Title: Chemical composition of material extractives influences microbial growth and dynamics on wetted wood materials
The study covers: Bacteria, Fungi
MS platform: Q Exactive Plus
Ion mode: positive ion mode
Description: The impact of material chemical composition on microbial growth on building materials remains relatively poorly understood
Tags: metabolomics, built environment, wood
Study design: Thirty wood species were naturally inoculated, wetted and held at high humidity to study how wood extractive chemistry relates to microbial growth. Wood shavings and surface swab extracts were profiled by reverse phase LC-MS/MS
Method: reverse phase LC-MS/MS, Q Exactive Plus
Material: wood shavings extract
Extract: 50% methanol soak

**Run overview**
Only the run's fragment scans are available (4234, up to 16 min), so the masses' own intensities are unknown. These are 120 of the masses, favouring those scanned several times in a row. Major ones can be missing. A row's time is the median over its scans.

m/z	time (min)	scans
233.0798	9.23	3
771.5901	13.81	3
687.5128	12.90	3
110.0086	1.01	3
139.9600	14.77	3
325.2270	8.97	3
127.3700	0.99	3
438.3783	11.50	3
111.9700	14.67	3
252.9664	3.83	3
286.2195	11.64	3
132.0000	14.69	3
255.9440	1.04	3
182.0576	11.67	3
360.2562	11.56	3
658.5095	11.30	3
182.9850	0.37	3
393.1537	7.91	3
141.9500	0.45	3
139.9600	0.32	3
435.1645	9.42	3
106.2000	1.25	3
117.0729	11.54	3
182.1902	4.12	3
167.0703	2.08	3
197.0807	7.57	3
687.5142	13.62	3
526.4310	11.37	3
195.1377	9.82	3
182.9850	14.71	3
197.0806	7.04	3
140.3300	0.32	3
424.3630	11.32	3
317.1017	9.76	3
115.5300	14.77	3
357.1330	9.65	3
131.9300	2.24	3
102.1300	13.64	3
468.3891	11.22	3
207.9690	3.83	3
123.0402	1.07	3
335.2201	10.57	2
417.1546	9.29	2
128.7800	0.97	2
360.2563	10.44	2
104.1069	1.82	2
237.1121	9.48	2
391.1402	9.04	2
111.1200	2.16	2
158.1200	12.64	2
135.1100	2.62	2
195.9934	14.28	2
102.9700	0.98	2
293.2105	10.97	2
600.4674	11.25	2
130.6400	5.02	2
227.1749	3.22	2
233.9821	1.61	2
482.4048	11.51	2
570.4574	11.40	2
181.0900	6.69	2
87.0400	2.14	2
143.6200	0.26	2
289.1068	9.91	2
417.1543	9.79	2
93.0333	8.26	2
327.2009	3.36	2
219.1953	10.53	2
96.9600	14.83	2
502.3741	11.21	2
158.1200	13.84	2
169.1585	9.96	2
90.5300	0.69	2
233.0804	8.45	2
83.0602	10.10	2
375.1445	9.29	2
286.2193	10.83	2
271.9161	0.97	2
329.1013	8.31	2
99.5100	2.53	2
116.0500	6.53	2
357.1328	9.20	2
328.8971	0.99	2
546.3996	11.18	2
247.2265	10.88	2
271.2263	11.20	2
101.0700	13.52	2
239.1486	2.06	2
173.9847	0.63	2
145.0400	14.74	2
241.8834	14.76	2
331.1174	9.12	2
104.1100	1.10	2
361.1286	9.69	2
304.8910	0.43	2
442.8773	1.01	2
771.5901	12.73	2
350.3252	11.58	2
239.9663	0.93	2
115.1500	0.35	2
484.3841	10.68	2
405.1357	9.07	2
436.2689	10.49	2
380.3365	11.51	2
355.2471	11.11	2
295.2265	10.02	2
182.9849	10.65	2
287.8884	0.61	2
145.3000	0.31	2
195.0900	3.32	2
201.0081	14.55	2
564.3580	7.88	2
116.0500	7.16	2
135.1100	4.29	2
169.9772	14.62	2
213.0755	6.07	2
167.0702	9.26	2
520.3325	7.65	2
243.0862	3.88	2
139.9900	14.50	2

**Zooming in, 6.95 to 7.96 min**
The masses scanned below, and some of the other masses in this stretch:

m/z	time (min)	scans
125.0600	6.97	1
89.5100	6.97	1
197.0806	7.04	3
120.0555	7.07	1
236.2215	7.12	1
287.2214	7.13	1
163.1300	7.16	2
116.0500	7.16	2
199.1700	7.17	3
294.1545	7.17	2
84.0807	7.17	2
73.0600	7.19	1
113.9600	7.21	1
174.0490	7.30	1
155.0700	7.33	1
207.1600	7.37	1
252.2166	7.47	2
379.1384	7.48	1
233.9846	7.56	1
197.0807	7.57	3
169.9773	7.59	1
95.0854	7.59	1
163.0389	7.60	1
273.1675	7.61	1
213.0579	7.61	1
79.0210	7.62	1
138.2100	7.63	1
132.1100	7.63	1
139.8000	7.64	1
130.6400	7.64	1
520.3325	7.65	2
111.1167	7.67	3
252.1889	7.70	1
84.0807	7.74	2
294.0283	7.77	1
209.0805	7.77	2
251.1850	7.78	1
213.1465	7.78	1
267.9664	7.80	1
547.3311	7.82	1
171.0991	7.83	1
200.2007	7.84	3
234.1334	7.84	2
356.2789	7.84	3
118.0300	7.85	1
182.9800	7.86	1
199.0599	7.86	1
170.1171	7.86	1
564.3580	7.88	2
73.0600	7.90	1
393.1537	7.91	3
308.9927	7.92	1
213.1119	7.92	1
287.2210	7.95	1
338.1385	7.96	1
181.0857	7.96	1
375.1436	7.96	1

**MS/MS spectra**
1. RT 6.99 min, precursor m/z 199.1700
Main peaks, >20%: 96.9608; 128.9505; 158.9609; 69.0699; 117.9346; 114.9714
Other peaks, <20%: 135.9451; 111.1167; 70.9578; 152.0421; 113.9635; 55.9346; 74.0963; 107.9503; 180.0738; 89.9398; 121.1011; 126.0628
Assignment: Tentative composition C12H23O2+. Much of the strong signal is not assigned to this ion.

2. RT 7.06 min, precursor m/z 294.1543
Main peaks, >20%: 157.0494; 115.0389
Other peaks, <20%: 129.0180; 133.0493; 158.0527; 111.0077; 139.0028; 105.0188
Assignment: Likely Triethyl citrate, CCOC(=O)CC(O)(CC(=O)OCC)C(=O)OCC (C12H20O7, [M+NH4]+). Estimated probability 0.88. Likely class: Carboxylic acids and derivatives.
Annotated peaks:
- 157.0494: C7H9O4+
- 129.0180: C5H5O4+
- 115.0389: C5H7O3+ (loss of C7H17NO4)
Chance of each structure for C12H20O7 [M+NH4]+:
- Triethyl citrate, CCOC(=O)CC(O)(CC(=O)OCC)C(=O)OCC 0.88
- something else 0.12

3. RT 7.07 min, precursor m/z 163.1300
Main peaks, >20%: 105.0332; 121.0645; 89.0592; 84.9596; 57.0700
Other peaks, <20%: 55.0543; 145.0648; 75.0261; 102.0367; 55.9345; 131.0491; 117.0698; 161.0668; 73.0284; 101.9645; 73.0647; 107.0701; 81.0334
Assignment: Low-mass fragments fit 89.0592 C4H9O2+. Commonly read as 89.0592 (polyethylene glycol unit), though other structures fit.

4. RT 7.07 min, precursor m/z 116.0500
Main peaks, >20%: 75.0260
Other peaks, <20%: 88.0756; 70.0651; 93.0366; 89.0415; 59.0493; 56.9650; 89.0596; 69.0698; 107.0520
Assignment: Unassigned.

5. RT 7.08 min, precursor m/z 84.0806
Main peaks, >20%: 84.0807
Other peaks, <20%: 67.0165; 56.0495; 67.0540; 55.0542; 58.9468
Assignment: Ion C5H10N+, likely [M+H]+ of C5H9N; structure open. Estimated probability 0.91.
Annotated peaks:
- 84.0807: C5H10N+ precursor
- 67.0540: C5H7+ (loss of NH3)
- 56.0495: C3H6N+ (loss of C2H4)
- 55.0542: C4H7+ (loss of CH3N)
Chance of each structure for C5H9N [M+H]+:
- 2-methyl-5-azabicyclo[2.1.0]pentane, CC1CC2NC12 0.15
- 1,2,3,6-Tetrahydropyridine, C1=CCNCC1 0.15
- 2-ethylidenecyclopropan-1-amine, CC=C1CC1N 0.13
- something else 0.57

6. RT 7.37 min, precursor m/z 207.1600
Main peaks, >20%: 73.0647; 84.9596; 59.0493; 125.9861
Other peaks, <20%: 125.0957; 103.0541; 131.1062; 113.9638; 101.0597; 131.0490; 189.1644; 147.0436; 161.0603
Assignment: Ion C10H23O4+, likely [M+H]+ of C10H22O4; structure open. Estimated probability 0.92. Likely class: Organooxygen compounds.
Annotated peaks:
- 73.0647: C4H9O+ (loss of C6H14O3)
- 59.0493: C3H7O+ (loss of C7H16O3)
Chance of each structure for C10H22O4 [M+H]+:
- COCC(C)OCC(C)OCC(C)O 0.31
- 2-[2-(2-methoxypropoxy)propoxy]propan-1-ol, COC(C)COC(C)COC(C)CO 0.11
- 2-[1-(1-methoxypropan-2-yloxy)propan-2-yloxy]propan-1-ol, COCC(C)OCC(C)OC(C)CO 0.04
- 1-[1-(2-methoxypropoxy)propan-2-yloxy]propan-2-ol, COC(C)COCC(C)OCC(C)O 0.04
- something else 0.50

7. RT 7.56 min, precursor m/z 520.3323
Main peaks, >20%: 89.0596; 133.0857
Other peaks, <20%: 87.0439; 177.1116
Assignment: Putatively undecaethylene glycol (C22H46O12, [M+NH4]+): OCCOCCOCCOCCOCCOCCOCCOCCOCCOCCOCCO.
Annotated peaks:
- 177.1116: C8H17O4+ (piece *CCOCCOCCOCCO)
- 133.0857: C6H13O3+ (piece *CCOCCOCCO)
- 89.0596: C4H9O2+ (piece *CCOCCO)
- 87.0439: C4H7O2+

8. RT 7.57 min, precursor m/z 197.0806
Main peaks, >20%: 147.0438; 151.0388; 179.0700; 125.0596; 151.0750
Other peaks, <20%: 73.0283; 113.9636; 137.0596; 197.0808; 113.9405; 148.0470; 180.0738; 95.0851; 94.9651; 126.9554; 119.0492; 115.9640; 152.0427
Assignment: Ion C10H13O4+, likely [M+H]+ of C10H12O4; structure open. Estimated probability 0.97.
Annotated peaks:
- 197.0808: C10H13O4+ precursor
- 179.0700: C10H11O3+ (loss of H2O)
- 151.0750: C9H11O2+ (loss of CH2O2)
- 151.0388: C8H7O3+ (loss of C2H6O)
- 147.0438: C9H7O2+
- 137.0596: C8H9O2+ (loss of C2H4O2)
- 125.0596: C7H9O2+ (loss of C3H4O2)
- 119.0492: C8H7O+ (loss of C2H6O3)
- 95.0851: C7H11+ (loss of C3H2O4)
- 73.0283: C3H5O2+ (loss of C7H8O2)
Chance of each structure for C10H12O4 [M+H]+:
- beta-Hydroxypropiovanillone, COc1cc(C(=O)CCO)ccc1O 0.49
- 2,4'-dihydroxy-3'-methoxypropiophenone, COc1cc(C(=O)C(C)O)ccc1O 0.10
- something else 0.41

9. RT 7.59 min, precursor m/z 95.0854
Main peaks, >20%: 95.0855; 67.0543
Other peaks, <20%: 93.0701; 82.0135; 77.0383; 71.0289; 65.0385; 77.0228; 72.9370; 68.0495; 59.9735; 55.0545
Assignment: Ion formula C7H11+; adduct and structure open. A better scan would help confirm this. Estimated probability 0.94.
Annotated peaks:
- 95.0855: C7H11+ precursor
- 67.0543: C5H7+ (loss of C2H4)
- 65.0385: C5H5+ (loss of C2H6)
- 55.0545: C4H7+ (loss of C3H4)

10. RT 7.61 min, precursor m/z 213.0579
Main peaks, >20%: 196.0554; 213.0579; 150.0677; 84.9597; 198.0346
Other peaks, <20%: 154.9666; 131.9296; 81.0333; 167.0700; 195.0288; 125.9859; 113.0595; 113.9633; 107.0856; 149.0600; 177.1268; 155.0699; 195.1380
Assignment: Ion C10H13O3S+, likely [M+H]+ of C10H12O3S; structure open. Estimated probability 0.93.
Annotated peaks:
- 213.0579: C10H13O3S+ precursor
- 167.0700: C9H11O3+ (loss of CH2S)
- 155.0699: C8H11O3+ (loss of C2H2S)
- 149.0600: C9H9O2+ (loss of CH4OS)
- 113.0595: C6H9O2+ (loss of C4H4OS)
- 107.0856: C8H11+ (loss of C2H2O3S)
- 81.0333: C5H5O+ (loss of C5H8O2S)
Chance of each structure for C10H12O3S [M+H]+:
- 2-methoxy-4-(2-methylsulfinylethenyl)phenol, COc1cc(C=CS(C)=O)ccc1O 0.06
- COc1ccc(C=C[S+](C)[O-])cc1O (in silico) 0.05
- something else 0.89

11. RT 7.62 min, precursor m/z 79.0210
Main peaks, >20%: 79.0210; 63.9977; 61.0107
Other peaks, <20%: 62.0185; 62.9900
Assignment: [M+H]+ of C2H6OS; probably Dimethyl sulfoxide, C[S+](C)[O-] or a near isomer. Estimated probability 0.87.
Annotated peaks:
- 79.0210: C2H7OS+ precursor
- 61.0107: C2H5S+ (loss of H2O)
Chance of each structure for C2H6OS [M+H]+:
- Dimethyl sulfoxide, C[S+](C)[O-] 0.45
- something else 0.55

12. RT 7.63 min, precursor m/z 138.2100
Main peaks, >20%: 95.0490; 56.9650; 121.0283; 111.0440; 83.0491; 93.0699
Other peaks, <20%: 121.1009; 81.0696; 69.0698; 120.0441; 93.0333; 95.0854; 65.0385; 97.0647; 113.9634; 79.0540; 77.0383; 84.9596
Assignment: No annotation.

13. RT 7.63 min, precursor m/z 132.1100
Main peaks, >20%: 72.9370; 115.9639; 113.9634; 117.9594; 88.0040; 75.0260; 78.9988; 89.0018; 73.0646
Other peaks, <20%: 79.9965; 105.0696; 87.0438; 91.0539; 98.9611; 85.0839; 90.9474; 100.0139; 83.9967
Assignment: Tentative composition C7H15O2+. What was isolated is the M+1 isotope of that ion.

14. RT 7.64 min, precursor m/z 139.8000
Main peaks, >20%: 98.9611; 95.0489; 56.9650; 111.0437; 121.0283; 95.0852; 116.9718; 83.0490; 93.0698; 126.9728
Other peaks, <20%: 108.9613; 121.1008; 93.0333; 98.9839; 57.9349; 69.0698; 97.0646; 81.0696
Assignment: Unknown.

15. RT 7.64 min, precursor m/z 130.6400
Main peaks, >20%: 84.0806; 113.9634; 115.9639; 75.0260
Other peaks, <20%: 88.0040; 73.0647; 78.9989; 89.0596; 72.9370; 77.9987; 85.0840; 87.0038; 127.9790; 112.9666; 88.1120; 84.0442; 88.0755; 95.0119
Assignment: Not annotated.

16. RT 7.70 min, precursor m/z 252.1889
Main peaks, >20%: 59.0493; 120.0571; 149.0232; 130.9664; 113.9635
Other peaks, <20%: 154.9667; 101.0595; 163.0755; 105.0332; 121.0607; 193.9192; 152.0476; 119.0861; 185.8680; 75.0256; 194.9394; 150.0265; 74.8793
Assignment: No confident match or formula.

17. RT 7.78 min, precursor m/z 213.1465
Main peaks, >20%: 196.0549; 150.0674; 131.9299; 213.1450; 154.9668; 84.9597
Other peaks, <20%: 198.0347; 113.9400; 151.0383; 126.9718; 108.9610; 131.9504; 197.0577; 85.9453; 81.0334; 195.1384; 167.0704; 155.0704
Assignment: Tentative composition C10H22NaO3+. Another ion of the same compound would help confirm this. Much of the strong signal is not assigned to this ion.

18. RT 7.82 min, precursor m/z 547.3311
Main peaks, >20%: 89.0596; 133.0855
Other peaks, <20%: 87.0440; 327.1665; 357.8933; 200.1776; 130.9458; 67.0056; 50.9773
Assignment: Likely dodecaethylene glycol, OCCOCCOCCOCCOCCOCCOCCOCCOCCOCCOCCOCCO (C24H50O13, [M+H]+). Estimated probability 0.82. Likely class: Organooxygen compounds.
Annotated peaks:
- 327.1665: C13H27O9+
- 133.0855: C6H13O3+ (piece *CCOCCOCCO)
- 89.0596: C4H9O2+ (piece *CCOCCO)
- 87.0440: C4H7O2+
Chance of each structure for C24H50O13 [M+H]+:
- dodecaethylene glycol, OCCOCCOCCOCCOCCOCCOCCOCCOCCOCCOCCOCCO 0.82
- something else 0.18

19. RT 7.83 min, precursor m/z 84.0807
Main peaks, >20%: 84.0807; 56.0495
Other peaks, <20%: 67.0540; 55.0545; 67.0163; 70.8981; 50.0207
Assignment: Ion C5H10N+, likely [M+H]+ of C5H9N; structure open. Estimated probability 0.81.
Annotated peaks:
- 84.0807: C5H10N+ precursor
- 67.0540: C5H7+ (loss of NH3)
- 56.0495: C3H6N+ (loss of C2H4)
- 55.0545: C4H7+ (loss of CH3N)
Chance of each structure for C5H11NO [M+H-H2O]+:
- Prolinol, OCC1CCCN1 0.19
- something else 0.81

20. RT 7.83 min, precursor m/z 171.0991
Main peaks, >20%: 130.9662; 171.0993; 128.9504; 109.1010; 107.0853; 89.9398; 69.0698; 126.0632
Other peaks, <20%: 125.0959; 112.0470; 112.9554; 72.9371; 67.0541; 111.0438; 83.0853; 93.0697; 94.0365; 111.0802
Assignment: Unassigned.

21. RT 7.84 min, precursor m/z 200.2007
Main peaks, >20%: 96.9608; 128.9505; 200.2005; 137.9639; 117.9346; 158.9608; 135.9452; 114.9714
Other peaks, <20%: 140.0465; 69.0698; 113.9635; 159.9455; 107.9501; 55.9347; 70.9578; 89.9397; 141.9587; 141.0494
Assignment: Tentative composition C12H26NO+. A better scan would help confirm this. Much of the strong signal is not assigned to this ion.

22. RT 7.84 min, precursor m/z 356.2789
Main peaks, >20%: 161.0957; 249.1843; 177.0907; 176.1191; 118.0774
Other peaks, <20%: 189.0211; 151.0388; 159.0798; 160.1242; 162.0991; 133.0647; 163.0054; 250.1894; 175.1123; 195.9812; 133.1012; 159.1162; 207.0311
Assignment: [M+NH4]+ of C20H34O4; best candidate, uncertain: 1,4-bis(2-tert-butylperoxypropan-2-yl)benzene, CC(C)(C)OOC(C)(C)c1ccc(C(C)(C)OOC(C)(C)C)cc1. Estimated probability 0.56.
Annotated peaks:
- 177.0907: C11H13O2+
- 161.0957: C11H13O+
- 159.0798: C11H11O+
- 151.0388: C8H7O3+
Chance of each structure for C20H34O4 [M+NH4]+:
- 1,4-bis(2-tert-butylperoxypropan-2-yl)benzene, CC(C)(C)OOC(C)(C)c1ccc(C(C)(C)OOC(C)(C)C)cc1 0.56
- something else 0.44

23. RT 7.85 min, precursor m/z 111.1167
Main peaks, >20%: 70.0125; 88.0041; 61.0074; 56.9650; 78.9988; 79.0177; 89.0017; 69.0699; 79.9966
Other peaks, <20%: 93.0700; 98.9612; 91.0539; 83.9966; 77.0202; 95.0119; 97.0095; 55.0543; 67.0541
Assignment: Tentative composition C8H15+. The call may need more than this one scan. Much of the strong signal is not assigned to this ion.

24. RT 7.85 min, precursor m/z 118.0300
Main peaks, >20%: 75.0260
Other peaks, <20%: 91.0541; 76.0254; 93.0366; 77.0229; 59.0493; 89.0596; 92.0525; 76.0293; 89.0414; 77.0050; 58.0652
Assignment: Tentative composition C4H8NOS+. Estimated probability 0.84.
Annotated peaks:
- 75.0260: C3H7S+ (loss of HNCO)
- 59.0493: C3H7O+ (loss of CHNS)

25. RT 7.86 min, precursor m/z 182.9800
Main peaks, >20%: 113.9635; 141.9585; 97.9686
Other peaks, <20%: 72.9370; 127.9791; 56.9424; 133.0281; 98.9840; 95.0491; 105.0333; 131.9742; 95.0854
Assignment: Reads as inorganic or metal-containing ion. Estimated probability 0.80.

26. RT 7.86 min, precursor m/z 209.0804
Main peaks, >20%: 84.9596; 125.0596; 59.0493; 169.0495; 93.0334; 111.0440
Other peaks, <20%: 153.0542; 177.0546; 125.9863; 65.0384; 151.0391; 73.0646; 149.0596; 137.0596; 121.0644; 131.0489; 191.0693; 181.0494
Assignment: Ion formula C11H13O4+; adduct and structure open. Estimated probability 1.00.
Annotated peaks:
- 191.0693: C11H11O3+ (loss of H2O)
- 181.0494: C9H9O4+ (loss of C2H4)
- 177.0546: C10H9O3+ (loss of CH4O)
- 169.0495: C8H9O4+ (loss of C3H4)
- 153.0542: C8H9O3+ (loss of C3H4O)
- 151.0391: C8H7O3+ (loss of C3H6O)
- 149.0596: C9H9O2+ (loss of C2H4O2)
- 137.0596: C8H9O2+ (loss of C3H4O2)
- 131.0489: C9H7O+ (loss of C2H6O3)
- 125.0596: C7H9O2+ (loss of C4H4O2)
- 121.0644: C8H9O+ (loss of C3H4O3)
- 111.0440: C6H7O2+ (loss of C5H6O2)
- 93.0334: C6H5O+ (loss of C5H8O3)
- 73.0646: C4H9O+ (loss of C7H4O3)
- 65.0384: C5H5+ (loss of C6H8O4)
- 59.0493: C3H7O+ (loss of C8H6O3)

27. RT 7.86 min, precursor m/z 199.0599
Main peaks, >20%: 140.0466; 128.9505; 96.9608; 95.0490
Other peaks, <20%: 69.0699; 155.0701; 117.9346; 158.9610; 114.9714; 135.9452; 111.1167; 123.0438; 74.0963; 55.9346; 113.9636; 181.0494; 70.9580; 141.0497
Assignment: Ion C9H11O5+, likely [M+H]+ of C9H10O5; structure open. Estimated probability 0.99.
Annotated peaks:
- 181.0494: C9H9O4+ (loss of H2O)
- 155.0701: C8H11O3+ (loss of CO2)
- 123.0438: C7H7O2+ (loss of C2H4O3)
- 95.0490: C6H7O+ (loss of C3H4O4)
- 69.0699: C5H9+ (loss of C4H2O5)
Chance of each structure for C9H10O5 [M+H]+:
- Syringic acid, COc1cc(C(=O)O)cc(OC)c1O 0.16
- 3-Hydroxy-4,5-dimethoxybenzoic acid, COc1cc(C(=O)O)cc(O)c1OC 0.14
- something else 0.70

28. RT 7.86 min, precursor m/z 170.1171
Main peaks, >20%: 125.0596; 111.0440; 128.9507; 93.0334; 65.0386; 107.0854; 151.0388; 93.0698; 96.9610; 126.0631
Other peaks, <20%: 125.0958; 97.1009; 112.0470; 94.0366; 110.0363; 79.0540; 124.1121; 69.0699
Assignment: Ion C9H16NO2+, likely [M+NH4]+ of C9H12O2; structure open. Estimated probability 0.77.
Annotated peaks:
- 125.0958: C8H13O+ (loss of CH3NO)
- 125.0596: C7H9O2+ (loss of C2H7N)
- 111.0440: C6H7O2+ (loss of C3H9N)
- 107.0854: C8H11+ (loss of CH5NO2)
- 97.1009: C7H13+ (loss of C2H3NO2)
- 93.0698: C7H9+ (loss of C2H7NO2)
- 93.0334: C6H5O+
- 79.0540: C6H7+ (loss of C3H9NO2)
- 69.0699: C5H9+ (loss of C4H7NO2)
- 65.0386: C5H5+ (loss of C4H11NO2)

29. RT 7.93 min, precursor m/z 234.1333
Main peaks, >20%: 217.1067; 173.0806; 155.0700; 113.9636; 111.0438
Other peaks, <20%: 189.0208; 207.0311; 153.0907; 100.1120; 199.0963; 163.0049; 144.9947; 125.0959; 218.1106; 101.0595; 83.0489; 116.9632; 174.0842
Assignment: Ion formula C10H20NO5+; adduct and structure open. Estimated probability 1.00.
Annotated peaks:
- 217.1067: C10H17O5+ (loss of NH3)
- 199.0963: C10H15O4+ (loss of H2O + NH3)
- 173.0806: C8H13O4+ (loss of C2H7NO)
- 155.0700: C8H11O3+
- 153.0907: C9H13O2+
- 125.0959: C8H13O+ (loss of C2H7NO4)
- 111.0438: C6H7O2+
- 101.0595: C5H9O2+ (loss of C5H11NO3)
- 83.0489: C5H7O+ (loss of C5H13NO4)

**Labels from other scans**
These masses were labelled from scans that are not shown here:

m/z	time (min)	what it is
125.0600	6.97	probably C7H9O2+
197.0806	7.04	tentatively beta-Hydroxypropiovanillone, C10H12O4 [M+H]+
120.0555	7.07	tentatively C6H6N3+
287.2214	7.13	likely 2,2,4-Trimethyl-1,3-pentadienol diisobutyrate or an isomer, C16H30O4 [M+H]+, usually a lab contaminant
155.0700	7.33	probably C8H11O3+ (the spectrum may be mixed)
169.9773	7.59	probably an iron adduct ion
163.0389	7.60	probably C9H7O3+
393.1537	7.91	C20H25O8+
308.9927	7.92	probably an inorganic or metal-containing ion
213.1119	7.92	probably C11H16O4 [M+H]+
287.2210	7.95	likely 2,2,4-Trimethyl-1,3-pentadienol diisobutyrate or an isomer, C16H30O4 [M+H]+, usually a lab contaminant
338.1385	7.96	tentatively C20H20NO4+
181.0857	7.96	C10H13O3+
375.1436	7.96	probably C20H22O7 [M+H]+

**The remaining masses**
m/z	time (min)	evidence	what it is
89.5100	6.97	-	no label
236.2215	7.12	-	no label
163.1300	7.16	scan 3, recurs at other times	no label (perhaps background, or a peak's tail)
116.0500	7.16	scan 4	no label
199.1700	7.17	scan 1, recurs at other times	tentatively C12H23O2+ (the spectrum may be mixed) (perhaps background, or a peak's tail)
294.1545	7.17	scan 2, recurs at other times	likely Triethyl citrate, C12H20O7 [M+NH4]+, usually a lab contaminant (perhaps background, or a peak's tail)
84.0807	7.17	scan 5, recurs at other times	probably C5H9N [M+H]+ (perhaps background, or a peak's tail)
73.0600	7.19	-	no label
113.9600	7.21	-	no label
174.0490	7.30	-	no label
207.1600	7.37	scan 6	probably C10H22O4 [M+H]+
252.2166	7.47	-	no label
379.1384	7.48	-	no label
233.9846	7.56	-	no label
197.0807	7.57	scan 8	probably C10H12O4 [M+H]+
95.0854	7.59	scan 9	probably C7H11+
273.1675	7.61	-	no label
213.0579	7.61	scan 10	probably C10H12O3S [M+H]+
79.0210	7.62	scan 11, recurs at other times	likely Dimethyl sulfoxide or an isomer, C2H6OS [M+H]+, usually a lab contaminant (perhaps background, or a peak's tail)
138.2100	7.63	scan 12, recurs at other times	no label (perhaps background, or a peak's tail)
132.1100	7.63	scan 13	perhaps an isotope peak of C7H15O2+
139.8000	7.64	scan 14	no label
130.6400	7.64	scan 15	no label
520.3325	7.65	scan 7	putatively undecaethylene glycol, C22H46O12 [M+NH4]+, usually a lab contaminant
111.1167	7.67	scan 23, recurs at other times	tentatively C8H15+ (the spectrum may be mixed) (perhaps background, or a peak's tail)
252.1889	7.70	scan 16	no label
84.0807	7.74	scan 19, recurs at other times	probably C5H9N [M+H]+ (perhaps background, or a peak's tail)
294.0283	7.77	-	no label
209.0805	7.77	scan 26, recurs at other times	C11H13O4+ (perhaps background, or a peak's tail)
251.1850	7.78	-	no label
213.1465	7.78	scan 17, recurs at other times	tentatively C10H22NaO3+ (the spectrum may be mixed) (perhaps background, or a peak's tail)
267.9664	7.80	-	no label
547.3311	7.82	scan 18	likely dodecaethylene glycol, C24H50O13 [M+H]+, usually a lab contaminant
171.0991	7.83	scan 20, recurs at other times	no label (perhaps background, or a peak's tail)
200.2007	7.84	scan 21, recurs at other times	tentatively C12H26NO+ (the spectrum may be mixed) (perhaps background, or a peak's tail)
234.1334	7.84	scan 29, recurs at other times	C10H20NO5+ (perhaps background, or a peak's tail)
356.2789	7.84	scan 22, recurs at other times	tentatively 1,4-bis(2-tert-butylperoxypropan-2-yl)benzene, C20H34O4 [M+NH4]+, usually a lab contaminant (perhaps background, or a peak's tail)
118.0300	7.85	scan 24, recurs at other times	tentatively C4H8NOS+ (perhaps background, or a peak's tail)
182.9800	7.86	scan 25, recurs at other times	probably an inorganic or metal-containing ion (perhaps background, or a peak's tail)
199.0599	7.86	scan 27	probably C9H10O5 [M+H]+
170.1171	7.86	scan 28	probably C9H12O2 [M+NH4]+
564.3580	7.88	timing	probably [M+NH4]+ of the molecule that gives 547.3311 (likely dodecaethylene glycol), usually a lab contaminant
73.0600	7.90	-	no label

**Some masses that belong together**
- At 7.82 min, 2 masses probably come from one molecule, likely dodecaethylene glycol (C24H50O13), usually a lab contaminant: 547.3311 [M+H]+ and 564.3580 [M+NH4]+.